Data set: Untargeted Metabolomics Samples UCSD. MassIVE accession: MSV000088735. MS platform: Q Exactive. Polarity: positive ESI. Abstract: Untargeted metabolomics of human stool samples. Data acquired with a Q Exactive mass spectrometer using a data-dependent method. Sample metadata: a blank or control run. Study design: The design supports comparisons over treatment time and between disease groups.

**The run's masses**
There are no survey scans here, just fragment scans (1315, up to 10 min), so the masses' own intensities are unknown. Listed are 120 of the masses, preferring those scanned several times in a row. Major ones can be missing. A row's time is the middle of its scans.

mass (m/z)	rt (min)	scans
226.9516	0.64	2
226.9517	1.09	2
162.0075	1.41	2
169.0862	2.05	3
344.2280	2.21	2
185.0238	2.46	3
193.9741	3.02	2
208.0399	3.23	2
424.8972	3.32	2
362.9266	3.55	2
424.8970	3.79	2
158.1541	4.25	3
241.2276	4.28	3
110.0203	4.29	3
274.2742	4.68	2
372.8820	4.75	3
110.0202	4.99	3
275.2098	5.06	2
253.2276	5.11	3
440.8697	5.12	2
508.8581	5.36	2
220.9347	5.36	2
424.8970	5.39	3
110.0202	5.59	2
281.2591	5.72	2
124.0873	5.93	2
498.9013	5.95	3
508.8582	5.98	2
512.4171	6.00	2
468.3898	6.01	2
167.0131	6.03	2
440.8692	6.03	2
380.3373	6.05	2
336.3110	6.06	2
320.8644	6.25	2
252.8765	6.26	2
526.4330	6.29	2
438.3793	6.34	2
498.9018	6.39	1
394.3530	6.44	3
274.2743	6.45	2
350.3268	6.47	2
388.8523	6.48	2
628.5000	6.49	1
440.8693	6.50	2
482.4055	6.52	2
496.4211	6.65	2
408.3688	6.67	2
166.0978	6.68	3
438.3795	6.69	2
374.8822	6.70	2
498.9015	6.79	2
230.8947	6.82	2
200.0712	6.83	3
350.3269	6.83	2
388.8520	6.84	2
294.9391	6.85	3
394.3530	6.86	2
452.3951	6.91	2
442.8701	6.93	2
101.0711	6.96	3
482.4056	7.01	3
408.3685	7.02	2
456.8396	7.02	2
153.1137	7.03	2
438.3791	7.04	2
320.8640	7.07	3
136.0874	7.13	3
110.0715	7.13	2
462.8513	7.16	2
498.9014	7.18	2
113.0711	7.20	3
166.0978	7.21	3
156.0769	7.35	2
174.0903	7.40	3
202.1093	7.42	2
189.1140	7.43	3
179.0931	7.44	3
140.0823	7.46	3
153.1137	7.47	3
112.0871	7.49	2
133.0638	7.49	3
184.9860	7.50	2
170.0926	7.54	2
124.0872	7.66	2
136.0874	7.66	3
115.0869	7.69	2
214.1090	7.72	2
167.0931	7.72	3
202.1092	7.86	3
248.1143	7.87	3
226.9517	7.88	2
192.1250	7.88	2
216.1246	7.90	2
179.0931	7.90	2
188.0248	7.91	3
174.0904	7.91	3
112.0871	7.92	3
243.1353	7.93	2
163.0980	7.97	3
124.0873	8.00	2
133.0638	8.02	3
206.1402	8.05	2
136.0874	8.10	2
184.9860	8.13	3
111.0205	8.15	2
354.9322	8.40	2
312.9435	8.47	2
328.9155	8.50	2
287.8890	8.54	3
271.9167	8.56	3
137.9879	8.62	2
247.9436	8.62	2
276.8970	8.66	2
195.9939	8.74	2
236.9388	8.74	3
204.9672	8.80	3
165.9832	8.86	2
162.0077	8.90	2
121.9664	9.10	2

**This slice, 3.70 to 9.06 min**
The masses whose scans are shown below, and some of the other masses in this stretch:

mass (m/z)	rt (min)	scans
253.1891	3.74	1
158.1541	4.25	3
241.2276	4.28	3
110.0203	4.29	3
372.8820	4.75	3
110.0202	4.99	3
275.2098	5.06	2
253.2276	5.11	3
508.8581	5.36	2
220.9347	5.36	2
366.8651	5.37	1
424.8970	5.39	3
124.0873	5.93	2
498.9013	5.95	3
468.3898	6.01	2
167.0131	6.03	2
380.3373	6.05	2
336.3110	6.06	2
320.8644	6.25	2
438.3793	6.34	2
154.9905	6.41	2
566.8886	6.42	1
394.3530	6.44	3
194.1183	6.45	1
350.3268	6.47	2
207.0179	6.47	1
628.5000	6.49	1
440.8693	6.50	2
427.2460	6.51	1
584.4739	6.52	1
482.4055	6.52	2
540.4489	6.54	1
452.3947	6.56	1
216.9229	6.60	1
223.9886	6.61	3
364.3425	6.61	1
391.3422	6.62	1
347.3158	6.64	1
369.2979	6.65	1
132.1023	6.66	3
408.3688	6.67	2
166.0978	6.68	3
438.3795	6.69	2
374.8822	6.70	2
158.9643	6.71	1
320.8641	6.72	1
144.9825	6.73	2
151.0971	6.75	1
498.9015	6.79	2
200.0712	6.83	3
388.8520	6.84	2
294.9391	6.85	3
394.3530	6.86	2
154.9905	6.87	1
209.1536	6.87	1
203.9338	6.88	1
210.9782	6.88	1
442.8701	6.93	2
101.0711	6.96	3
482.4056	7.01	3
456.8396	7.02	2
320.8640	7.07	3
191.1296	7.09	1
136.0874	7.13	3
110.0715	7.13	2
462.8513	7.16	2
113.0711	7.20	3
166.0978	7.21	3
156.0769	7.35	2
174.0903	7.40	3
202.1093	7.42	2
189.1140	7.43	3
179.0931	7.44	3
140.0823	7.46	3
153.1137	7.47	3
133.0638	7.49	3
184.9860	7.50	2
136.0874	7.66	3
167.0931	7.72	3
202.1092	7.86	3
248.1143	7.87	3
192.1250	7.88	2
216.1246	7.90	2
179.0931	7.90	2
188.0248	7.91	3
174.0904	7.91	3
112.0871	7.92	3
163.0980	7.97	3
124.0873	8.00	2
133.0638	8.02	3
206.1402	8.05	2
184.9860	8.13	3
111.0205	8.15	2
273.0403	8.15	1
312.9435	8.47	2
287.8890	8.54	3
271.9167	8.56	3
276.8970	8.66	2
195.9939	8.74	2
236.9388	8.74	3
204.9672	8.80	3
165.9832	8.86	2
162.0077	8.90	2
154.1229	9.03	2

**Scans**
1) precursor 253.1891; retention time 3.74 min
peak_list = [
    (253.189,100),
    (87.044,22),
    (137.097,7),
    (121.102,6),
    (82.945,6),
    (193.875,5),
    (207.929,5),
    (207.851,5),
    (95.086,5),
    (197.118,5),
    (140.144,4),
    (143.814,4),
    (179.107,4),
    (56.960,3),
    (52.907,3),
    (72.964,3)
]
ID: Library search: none. No confident formula.

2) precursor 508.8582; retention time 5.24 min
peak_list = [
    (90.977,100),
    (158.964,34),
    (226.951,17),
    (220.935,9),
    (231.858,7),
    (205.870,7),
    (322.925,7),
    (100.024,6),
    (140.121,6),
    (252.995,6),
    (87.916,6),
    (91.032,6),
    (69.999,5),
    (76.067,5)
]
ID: Reads as inorganic or metal-containing ion.

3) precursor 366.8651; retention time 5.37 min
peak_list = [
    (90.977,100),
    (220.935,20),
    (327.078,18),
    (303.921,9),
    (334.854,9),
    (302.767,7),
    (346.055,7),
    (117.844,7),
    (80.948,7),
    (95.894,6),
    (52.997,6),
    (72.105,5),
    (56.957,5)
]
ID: Reads as inorganic or metal-containing ion.

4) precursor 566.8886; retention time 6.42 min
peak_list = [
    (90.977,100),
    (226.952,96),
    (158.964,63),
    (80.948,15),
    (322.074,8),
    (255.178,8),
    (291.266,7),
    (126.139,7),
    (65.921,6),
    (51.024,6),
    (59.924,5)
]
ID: Reads as salt cluster ion.

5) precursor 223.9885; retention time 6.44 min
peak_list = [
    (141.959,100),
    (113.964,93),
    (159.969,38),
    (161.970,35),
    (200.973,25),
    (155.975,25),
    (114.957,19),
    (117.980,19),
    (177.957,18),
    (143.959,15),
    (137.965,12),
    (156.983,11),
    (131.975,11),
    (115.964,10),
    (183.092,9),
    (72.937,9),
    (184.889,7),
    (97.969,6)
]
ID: Reads as inorganic or metal-containing ion.

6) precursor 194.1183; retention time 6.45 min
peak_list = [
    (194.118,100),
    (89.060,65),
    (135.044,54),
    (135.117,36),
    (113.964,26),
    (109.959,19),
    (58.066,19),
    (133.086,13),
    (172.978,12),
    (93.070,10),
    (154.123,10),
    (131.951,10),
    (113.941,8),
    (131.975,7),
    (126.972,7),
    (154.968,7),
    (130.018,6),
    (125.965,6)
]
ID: Tentative composition C11H16NO2+.
Possible structures for C11H16NO2 [M]+ (probability): 0.37 (3-carboxyphenyl)methyl-trimethylazanium, C[N+](C)(C)Cc1cccc(C(=O)O)c1; 0.11 (4-carboxyphenyl)methyl-trimethylazanium, C[N+](C)(C)Cc1ccc(C(=O)O)cc1; 0.52 none of these
Peak assignments: 194.118: C11H16NO2+ (precursor); 135.117: C10H15+ (loss of CHNO2); 135.044: C8H7O2+ (loss of C3H9N); 93.070: C7H9+; 58.066: C3H8N+

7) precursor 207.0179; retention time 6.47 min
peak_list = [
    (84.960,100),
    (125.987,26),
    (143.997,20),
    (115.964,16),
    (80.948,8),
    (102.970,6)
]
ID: Reads as inorganic or metal-containing ion.

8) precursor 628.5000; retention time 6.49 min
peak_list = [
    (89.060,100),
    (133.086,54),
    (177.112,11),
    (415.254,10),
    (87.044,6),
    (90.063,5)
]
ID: Tentatively CCCCCCCCCCCCCCOCCOCCOCCOCCOCCOCCOCCOCCOCCO or a related isomer (C32H66O10, [M+NH4]+). Likely class: Organooxygen compounds.
Peak assignments: 415.254: C18H39O10+; 177.112: C8H17O4+; 133.086: C6H13O3+; 89.060: C4H9O2+; 87.044: C4H7O2+

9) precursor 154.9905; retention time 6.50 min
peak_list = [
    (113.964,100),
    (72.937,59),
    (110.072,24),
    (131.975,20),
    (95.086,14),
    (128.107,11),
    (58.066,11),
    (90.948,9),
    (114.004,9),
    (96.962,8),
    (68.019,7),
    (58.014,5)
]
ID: Reads as inorganic or metal-containing ion.

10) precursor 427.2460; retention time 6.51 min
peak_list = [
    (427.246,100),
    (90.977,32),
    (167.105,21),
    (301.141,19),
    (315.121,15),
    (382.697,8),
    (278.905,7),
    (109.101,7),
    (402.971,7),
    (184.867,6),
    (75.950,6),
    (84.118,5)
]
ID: Tentative composition C24H36NaO5+.

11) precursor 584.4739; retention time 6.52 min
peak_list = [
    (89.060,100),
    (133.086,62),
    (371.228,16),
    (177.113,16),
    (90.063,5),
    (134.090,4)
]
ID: Tentatively CCCCCCCCCCCCCCOCCOCCOCCOCCOCCOCCOCCOCCO or a related isomer (C30H62O9, [M+NH4]+). Likely class: Organooxygen compounds.
Peak assignments: 371.228: C16H35O9+; 177.113: C8H17O4+; 133.086: C6H13O3+; 89.060: C4H9O2+

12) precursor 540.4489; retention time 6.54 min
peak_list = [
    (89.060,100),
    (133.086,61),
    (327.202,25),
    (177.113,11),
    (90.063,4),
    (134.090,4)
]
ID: Tentatively CCCCCCCCCCCCCCOCCOCCOCCOCCOCCOCCOCCO or a related isomer (C28H58O8, [M+NH4]+).
Peak assignments: 327.202: C14H31O8+

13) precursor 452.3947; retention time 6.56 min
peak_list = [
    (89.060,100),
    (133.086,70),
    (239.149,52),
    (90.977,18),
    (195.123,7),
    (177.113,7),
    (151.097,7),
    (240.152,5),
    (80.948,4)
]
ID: Likely CCCCCCCCCCCCCCOCCOCCOCCOCCOCCO or a close isomer (C24H50O6, [M+NH4]+). Likely class: Organooxygen compounds.
Peak assignments: 239.149: C10H23O6+; 195.123: C8H19O5+; 151.097: C6H15O4+

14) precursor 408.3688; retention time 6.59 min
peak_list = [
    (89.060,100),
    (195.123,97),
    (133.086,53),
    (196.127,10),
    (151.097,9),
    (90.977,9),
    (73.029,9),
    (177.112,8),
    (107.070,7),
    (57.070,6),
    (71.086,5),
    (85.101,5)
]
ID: Tentatively 2-[2-[2-(2-tetradecoxyethoxy)ethoxy]ethoxy]ethanol, CCCCCCCCCCCCCCOCCOCCOCCOCCO or a related isomer (C22H46O5, [M+NH4]+).
Peak assignments: 195.123: C8H19O5+; 151.097: C6H15O4+; 107.070: C4H11O3+; 85.101: C6H13+; 73.029: C3H5O2+; 71.086: C5H11+; 57.070: C4H9+

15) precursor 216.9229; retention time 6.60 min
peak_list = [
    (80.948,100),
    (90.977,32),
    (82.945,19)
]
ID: Reads as salt cluster ion (C2O2ClF3Na3+).

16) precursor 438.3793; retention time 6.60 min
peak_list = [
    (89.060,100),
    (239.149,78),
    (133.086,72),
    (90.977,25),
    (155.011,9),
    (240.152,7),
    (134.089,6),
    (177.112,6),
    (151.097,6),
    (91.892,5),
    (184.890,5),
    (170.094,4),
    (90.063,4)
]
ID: Ion C23H52NO6+, likely [M+NH4]+ of C23H48O6; structure open. Likely class: Organooxygen compounds.
Possible structures for C23H48O6 [M+NH4]+ (probability): 0.13 2-[2-[2-[2-(2-tridecoxyethoxy)ethoxy]ethoxy]ethoxy]ethanol, CCCCCCCCCCCCCOCCOCCOCCOCCOCCO; 0.08 CCCCCCCCCCCC(C)OCCOCCOCCOCCOCCO (in silico); 0.03 CCCCCCCC(CCCCC)OCCOCCOCCOCCOCCO; 0.76 none of these
Peak assignments: 239.149: C10H23O6+; 151.097: C6H15O4+

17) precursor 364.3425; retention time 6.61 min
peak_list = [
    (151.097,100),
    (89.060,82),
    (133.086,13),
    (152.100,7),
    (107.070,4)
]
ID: Tentatively 2-[2-(2-tetradecoxyethoxy)ethoxy]ethanol, CCCCCCCCCCCCCCOCCOCCOCCO or a related isomer (C20H42O4, [M+NH4]+). Likely class: Organooxygen compounds.
Peak assignments: 151.097: C6H15O4+; 107.070: C4H11O3+

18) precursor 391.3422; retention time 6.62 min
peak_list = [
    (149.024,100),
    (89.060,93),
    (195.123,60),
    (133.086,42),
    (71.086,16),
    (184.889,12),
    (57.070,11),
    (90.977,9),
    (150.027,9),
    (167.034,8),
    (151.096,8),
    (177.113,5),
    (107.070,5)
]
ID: Appears at about the same time as scan 14, and the two masses fit one molecule, C22H46O5, as [M+NH4]+ there and [M+H]+ here. The ion is then C22H47O5+.
Peak assignments: 195.123: C8H19O5+; 151.096: C6H15O4+; 107.070: C4H11O3+; 71.086: C5H11+; 57.070: C4H9+

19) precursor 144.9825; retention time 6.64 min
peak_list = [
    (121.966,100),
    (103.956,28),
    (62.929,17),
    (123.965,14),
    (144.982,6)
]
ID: Reads as inorganic or metal-containing ion.

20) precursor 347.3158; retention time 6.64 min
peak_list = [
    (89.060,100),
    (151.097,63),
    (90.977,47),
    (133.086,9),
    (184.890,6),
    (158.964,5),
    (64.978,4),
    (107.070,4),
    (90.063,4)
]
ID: Elutes with scan 17, and together they fit one molecule, C20H42O4, as [M+NH4]+ there and [M+H]+ here. Likely 2-[2-(2-tetradecoxyethoxy)ethoxy]ethanol, CCCCCCCCCCCCCCOCCOCCOCCO or a close isomer (C20H42O4, [M+H]+). Likely class: Organooxygen compounds.
Peak assignments: 151.097: C6H15O4+; 107.070: C4H11O3+

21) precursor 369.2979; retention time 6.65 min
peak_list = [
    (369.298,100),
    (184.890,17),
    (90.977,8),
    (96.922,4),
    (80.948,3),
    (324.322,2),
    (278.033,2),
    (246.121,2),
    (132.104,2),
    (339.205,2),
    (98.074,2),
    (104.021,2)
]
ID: Appears at about the same time as scan 20, and the two masses fit one molecule, C20H42O4, as [M+H]+ there and [M+Na]+ here. The ion is then C20H42NaO4+.

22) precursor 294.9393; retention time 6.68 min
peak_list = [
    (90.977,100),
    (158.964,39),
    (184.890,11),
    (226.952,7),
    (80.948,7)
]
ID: Reads as salt cluster ion.

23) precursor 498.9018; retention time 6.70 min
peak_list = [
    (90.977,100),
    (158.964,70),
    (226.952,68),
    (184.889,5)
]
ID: Reads as salt cluster ion.

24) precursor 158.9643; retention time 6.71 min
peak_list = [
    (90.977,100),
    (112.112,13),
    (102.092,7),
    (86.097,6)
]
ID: Reads as salt cluster ion. A better scan would help confirm this.

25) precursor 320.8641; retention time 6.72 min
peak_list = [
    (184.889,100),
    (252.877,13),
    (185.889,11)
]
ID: Reads as inorganic or metal-containing ion.

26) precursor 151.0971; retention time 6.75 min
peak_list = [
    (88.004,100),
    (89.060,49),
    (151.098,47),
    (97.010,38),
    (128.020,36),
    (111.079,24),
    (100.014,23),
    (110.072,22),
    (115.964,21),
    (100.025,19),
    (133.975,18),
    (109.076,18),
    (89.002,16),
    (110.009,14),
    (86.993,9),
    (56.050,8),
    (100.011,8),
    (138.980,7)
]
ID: Tentative composition C6H15O4+. Much of the strong signal is not assigned to this ion.

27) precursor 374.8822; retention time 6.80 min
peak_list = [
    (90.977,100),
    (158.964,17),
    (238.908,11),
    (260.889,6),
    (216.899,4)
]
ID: Reads as inorganic or metal-containing ion.

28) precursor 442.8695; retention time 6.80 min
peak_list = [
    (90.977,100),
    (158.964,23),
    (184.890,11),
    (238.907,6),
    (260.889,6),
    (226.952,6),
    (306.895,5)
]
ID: Reads as inorganic or metal-containing ion.

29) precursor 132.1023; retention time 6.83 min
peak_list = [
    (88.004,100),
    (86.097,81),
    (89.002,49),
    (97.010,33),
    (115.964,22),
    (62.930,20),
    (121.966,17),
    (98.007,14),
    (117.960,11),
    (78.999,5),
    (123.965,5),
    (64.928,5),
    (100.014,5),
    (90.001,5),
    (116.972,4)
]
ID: Ion formula C6H14NO2+; adduct and structure open. Much of the strong signal is not assigned to this ion.

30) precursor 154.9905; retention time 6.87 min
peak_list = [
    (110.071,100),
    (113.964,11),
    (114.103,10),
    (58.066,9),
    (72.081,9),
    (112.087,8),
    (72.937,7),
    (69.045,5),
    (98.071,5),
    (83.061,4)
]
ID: Reads as iron adduct ion (FeC4H7N2O+). A better scan would help confirm this.

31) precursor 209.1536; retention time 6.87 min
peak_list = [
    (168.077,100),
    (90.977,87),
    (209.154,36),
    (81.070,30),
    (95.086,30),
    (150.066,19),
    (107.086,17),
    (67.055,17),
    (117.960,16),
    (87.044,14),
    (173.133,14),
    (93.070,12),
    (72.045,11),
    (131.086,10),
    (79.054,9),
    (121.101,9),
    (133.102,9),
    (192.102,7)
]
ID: Tentative composition C13H21O2+. Much of the strong signal is not assigned to this ion.

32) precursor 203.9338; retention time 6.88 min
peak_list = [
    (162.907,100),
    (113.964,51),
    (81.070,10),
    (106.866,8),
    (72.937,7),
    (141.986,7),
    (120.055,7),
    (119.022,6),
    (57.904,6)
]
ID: Reads as inorganic or metal-containing ion. A better scan would help confirm this.

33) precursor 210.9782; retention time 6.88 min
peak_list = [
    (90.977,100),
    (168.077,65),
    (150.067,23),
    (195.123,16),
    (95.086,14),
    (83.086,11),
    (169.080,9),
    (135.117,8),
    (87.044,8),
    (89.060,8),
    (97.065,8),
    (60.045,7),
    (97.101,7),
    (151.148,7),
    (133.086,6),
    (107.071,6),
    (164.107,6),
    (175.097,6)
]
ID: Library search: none. No confident formula.

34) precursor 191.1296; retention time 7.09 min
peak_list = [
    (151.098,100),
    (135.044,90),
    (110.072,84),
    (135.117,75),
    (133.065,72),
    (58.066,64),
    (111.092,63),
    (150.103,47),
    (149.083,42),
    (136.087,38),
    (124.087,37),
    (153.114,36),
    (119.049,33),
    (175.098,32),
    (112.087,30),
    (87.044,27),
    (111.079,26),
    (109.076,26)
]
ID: Tentative composition C10H15N4+. The call may need more than this one scan.
Peak assignments: 175.098: C9H11N4+ (loss of CH4); 153.114: C7H13N4+ (loss of C3H2); 151.098: C7H11N4+ (loss of C3H4); 150.103: C8H12N3+ (loss of C2H3N); 149.083: C7H9N4+ (loss of C3H6); 136.087: C7H10N3+ (loss of C3H5N); 124.087: C6H10N3+ (loss of C4H5N); 112.087: C5H10N3+ (loss of C5H5N); 111.092: C6H11N2+ (loss of C4H4N2); 110.072: C5H8N3+ (loss of C5H7N); 109.076: C6H9N2+ (loss of C4H6N2); 58.066: C3H8N+

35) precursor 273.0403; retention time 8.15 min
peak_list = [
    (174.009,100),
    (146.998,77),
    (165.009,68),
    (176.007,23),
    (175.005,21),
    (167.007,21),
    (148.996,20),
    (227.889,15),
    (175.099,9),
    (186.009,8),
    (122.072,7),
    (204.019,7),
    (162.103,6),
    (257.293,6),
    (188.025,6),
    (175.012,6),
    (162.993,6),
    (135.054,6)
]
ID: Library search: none. No confident formula.

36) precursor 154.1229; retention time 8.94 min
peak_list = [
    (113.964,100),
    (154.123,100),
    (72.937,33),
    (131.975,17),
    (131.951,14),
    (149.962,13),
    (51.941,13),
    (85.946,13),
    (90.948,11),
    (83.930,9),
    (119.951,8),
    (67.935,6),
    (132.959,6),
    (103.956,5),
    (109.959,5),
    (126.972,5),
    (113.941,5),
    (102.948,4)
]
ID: Reads as inorganic or metal-containing ion.

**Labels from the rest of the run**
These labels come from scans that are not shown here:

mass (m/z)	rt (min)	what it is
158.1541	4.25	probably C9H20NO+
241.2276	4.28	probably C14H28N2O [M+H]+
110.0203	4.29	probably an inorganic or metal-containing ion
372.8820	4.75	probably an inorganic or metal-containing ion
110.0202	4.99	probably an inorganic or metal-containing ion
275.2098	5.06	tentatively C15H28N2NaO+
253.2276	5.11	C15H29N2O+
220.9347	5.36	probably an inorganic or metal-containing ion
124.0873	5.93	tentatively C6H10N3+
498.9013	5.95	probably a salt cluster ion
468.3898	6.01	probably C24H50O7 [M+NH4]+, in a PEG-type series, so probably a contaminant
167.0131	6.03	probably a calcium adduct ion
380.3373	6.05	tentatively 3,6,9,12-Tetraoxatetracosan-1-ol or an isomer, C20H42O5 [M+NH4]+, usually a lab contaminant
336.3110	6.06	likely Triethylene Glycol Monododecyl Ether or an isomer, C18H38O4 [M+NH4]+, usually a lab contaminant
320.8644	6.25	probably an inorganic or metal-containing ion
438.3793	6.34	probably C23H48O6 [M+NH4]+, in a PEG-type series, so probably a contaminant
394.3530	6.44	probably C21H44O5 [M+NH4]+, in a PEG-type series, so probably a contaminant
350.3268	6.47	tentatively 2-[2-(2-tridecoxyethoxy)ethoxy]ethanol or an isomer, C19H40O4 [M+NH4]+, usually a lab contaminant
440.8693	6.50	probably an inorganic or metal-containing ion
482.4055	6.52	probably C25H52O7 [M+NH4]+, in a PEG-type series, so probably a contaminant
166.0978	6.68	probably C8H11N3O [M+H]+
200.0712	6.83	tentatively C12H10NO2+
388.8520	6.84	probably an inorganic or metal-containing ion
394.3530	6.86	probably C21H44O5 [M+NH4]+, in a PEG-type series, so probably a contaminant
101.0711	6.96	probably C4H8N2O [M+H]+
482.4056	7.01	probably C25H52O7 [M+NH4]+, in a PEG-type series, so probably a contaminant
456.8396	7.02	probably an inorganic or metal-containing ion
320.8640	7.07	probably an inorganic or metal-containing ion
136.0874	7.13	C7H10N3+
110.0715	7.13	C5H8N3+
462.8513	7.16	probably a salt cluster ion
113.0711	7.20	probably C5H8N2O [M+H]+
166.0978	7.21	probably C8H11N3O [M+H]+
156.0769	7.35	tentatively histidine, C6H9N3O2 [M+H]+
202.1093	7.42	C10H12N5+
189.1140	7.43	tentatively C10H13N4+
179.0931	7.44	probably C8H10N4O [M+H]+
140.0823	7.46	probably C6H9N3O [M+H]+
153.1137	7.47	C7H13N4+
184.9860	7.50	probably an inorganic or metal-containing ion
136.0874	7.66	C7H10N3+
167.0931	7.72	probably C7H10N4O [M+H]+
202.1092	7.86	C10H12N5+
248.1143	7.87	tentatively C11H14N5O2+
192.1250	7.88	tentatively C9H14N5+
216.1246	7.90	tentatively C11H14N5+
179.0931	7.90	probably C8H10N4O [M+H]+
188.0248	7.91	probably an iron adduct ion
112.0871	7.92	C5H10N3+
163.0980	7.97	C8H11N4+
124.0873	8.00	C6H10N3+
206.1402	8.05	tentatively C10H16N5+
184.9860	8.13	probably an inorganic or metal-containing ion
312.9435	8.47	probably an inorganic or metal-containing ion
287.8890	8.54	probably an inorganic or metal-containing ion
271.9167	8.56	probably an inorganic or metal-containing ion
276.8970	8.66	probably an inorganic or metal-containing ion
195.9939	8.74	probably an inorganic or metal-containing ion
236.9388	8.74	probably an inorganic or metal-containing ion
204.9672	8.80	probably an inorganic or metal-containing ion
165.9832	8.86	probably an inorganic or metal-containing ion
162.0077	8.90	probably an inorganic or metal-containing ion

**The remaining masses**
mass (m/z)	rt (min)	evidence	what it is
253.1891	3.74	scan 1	unassigned
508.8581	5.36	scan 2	probably an inorganic or metal-containing ion
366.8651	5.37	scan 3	probably an inorganic or metal-containing ion
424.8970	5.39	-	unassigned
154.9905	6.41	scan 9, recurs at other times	probably an inorganic or metal-containing ion (perhaps background, or a peak's tail)
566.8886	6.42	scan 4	probably a salt cluster ion
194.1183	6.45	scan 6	tentatively C11H16NO2+
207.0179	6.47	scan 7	probably an inorganic or metal-containing ion
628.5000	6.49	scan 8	tentatively CCCCCCCCCCCCCCOCCOCCOCCOCCOCCOCCOCCOCCOCCO or an isomer, C32H66O10 [M+NH4]+, usually a lab contaminant
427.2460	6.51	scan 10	tentatively C24H36NaO5+
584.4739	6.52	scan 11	tentatively CCCCCCCCCCCCCCOCCOCCOCCOCCOCCOCCOCCOCCO or an isomer, C30H62O9 [M+NH4]+, usually a lab contaminant
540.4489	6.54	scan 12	tentatively CCCCCCCCCCCCCCOCCOCCOCCOCCOCCOCCOCCO or an isomer, C28H58O8 [M+NH4]+, usually a lab contaminant
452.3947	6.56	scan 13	likely CCCCCCCCCCCCCCOCCOCCOCCOCCOCCO or an isomer, C24H50O6 [M+NH4]+, usually a lab contaminant
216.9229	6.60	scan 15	probably a salt cluster ion
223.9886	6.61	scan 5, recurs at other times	probably an inorganic or metal-containing ion (perhaps background, or a peak's tail)
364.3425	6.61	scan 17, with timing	probably [M+NH4]+ of the molecule that gives 347.3158 (likely 2-[2-(2-tetradecoxyethoxy)ethoxy]ethanol or an isomer), usually a lab contaminant
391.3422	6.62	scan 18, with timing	probably [M+H]+ of the molecule that gives 408.3688 (C22H46O5), usually a lab contaminant
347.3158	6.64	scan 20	likely 2-[2-(2-tetradecoxyethoxy)ethoxy]ethanol or an isomer, C20H42O4 [M+H]+, usually a lab contaminant
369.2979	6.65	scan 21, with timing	probably [M+Na]+ of the molecule that gives 347.3158 (likely 2-[2-(2-tetradecoxyethoxy)ethoxy]ethanol or an isomer), usually a lab contaminant
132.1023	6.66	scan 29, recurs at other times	probably C6H14NO2+ (the spectrum may be mixed) (perhaps background, or a peak's tail)
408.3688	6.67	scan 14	tentatively 2-[2-[2-(2-tetradecoxyethoxy)ethoxy]ethoxy]ethanol or an isomer, C22H46O5 [M+NH4]+, usually a lab contaminant
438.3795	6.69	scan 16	probably C23H48O6 [M+NH4]+, in a PEG-type series, so probably a contaminant
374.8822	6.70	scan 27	probably an inorganic or metal-containing ion
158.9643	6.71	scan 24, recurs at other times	probably a salt cluster ion (perhaps background, or a peak's tail)
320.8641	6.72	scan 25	probably an inorganic or metal-containing ion
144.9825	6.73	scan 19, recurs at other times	probably an inorganic or metal-containing ion (perhaps background, or a peak's tail)
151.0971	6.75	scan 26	tentatively C6H15O4+ (the spectrum may be mixed)
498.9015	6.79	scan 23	probably a salt cluster ion
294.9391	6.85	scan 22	probably a salt cluster ion
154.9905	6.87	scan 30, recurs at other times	probably an iron adduct ion (perhaps background, or a peak's tail)
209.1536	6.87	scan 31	tentatively C13H21O2+ (the spectrum may be mixed)
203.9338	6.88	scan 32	probably an inorganic or metal-containing ion
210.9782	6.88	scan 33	unassigned
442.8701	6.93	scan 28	probably an inorganic or metal-containing ion
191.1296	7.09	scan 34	tentatively C10H15N4+
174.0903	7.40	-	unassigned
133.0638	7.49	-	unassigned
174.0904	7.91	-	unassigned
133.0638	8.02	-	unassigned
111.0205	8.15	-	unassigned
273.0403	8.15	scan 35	unassigned
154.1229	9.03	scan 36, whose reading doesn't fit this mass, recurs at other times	unassigned (perhaps background, or a peak's tail)

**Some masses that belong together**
- At 6.64 min, 3 masses probably come from one molecule, likely 2-[2-(2-tetradecoxyethoxy)ethoxy]ethanol or an isomer (C20H42O4), usually a lab contaminant: 347.3158 [M+H]+, 369.2979 [M+Na]+ and 364.3425 [M+NH4]+.
- At 6.67 min, 2 masses probably come from one molecule, tentatively 2-[2-[2-(2-tetradecoxyethoxy)ethoxy]ethoxy]ethanol or an isomer (C22H46O5), usually a lab contaminant: 408.3688 [M+NH4]+ and 391.3422 [M+H]+.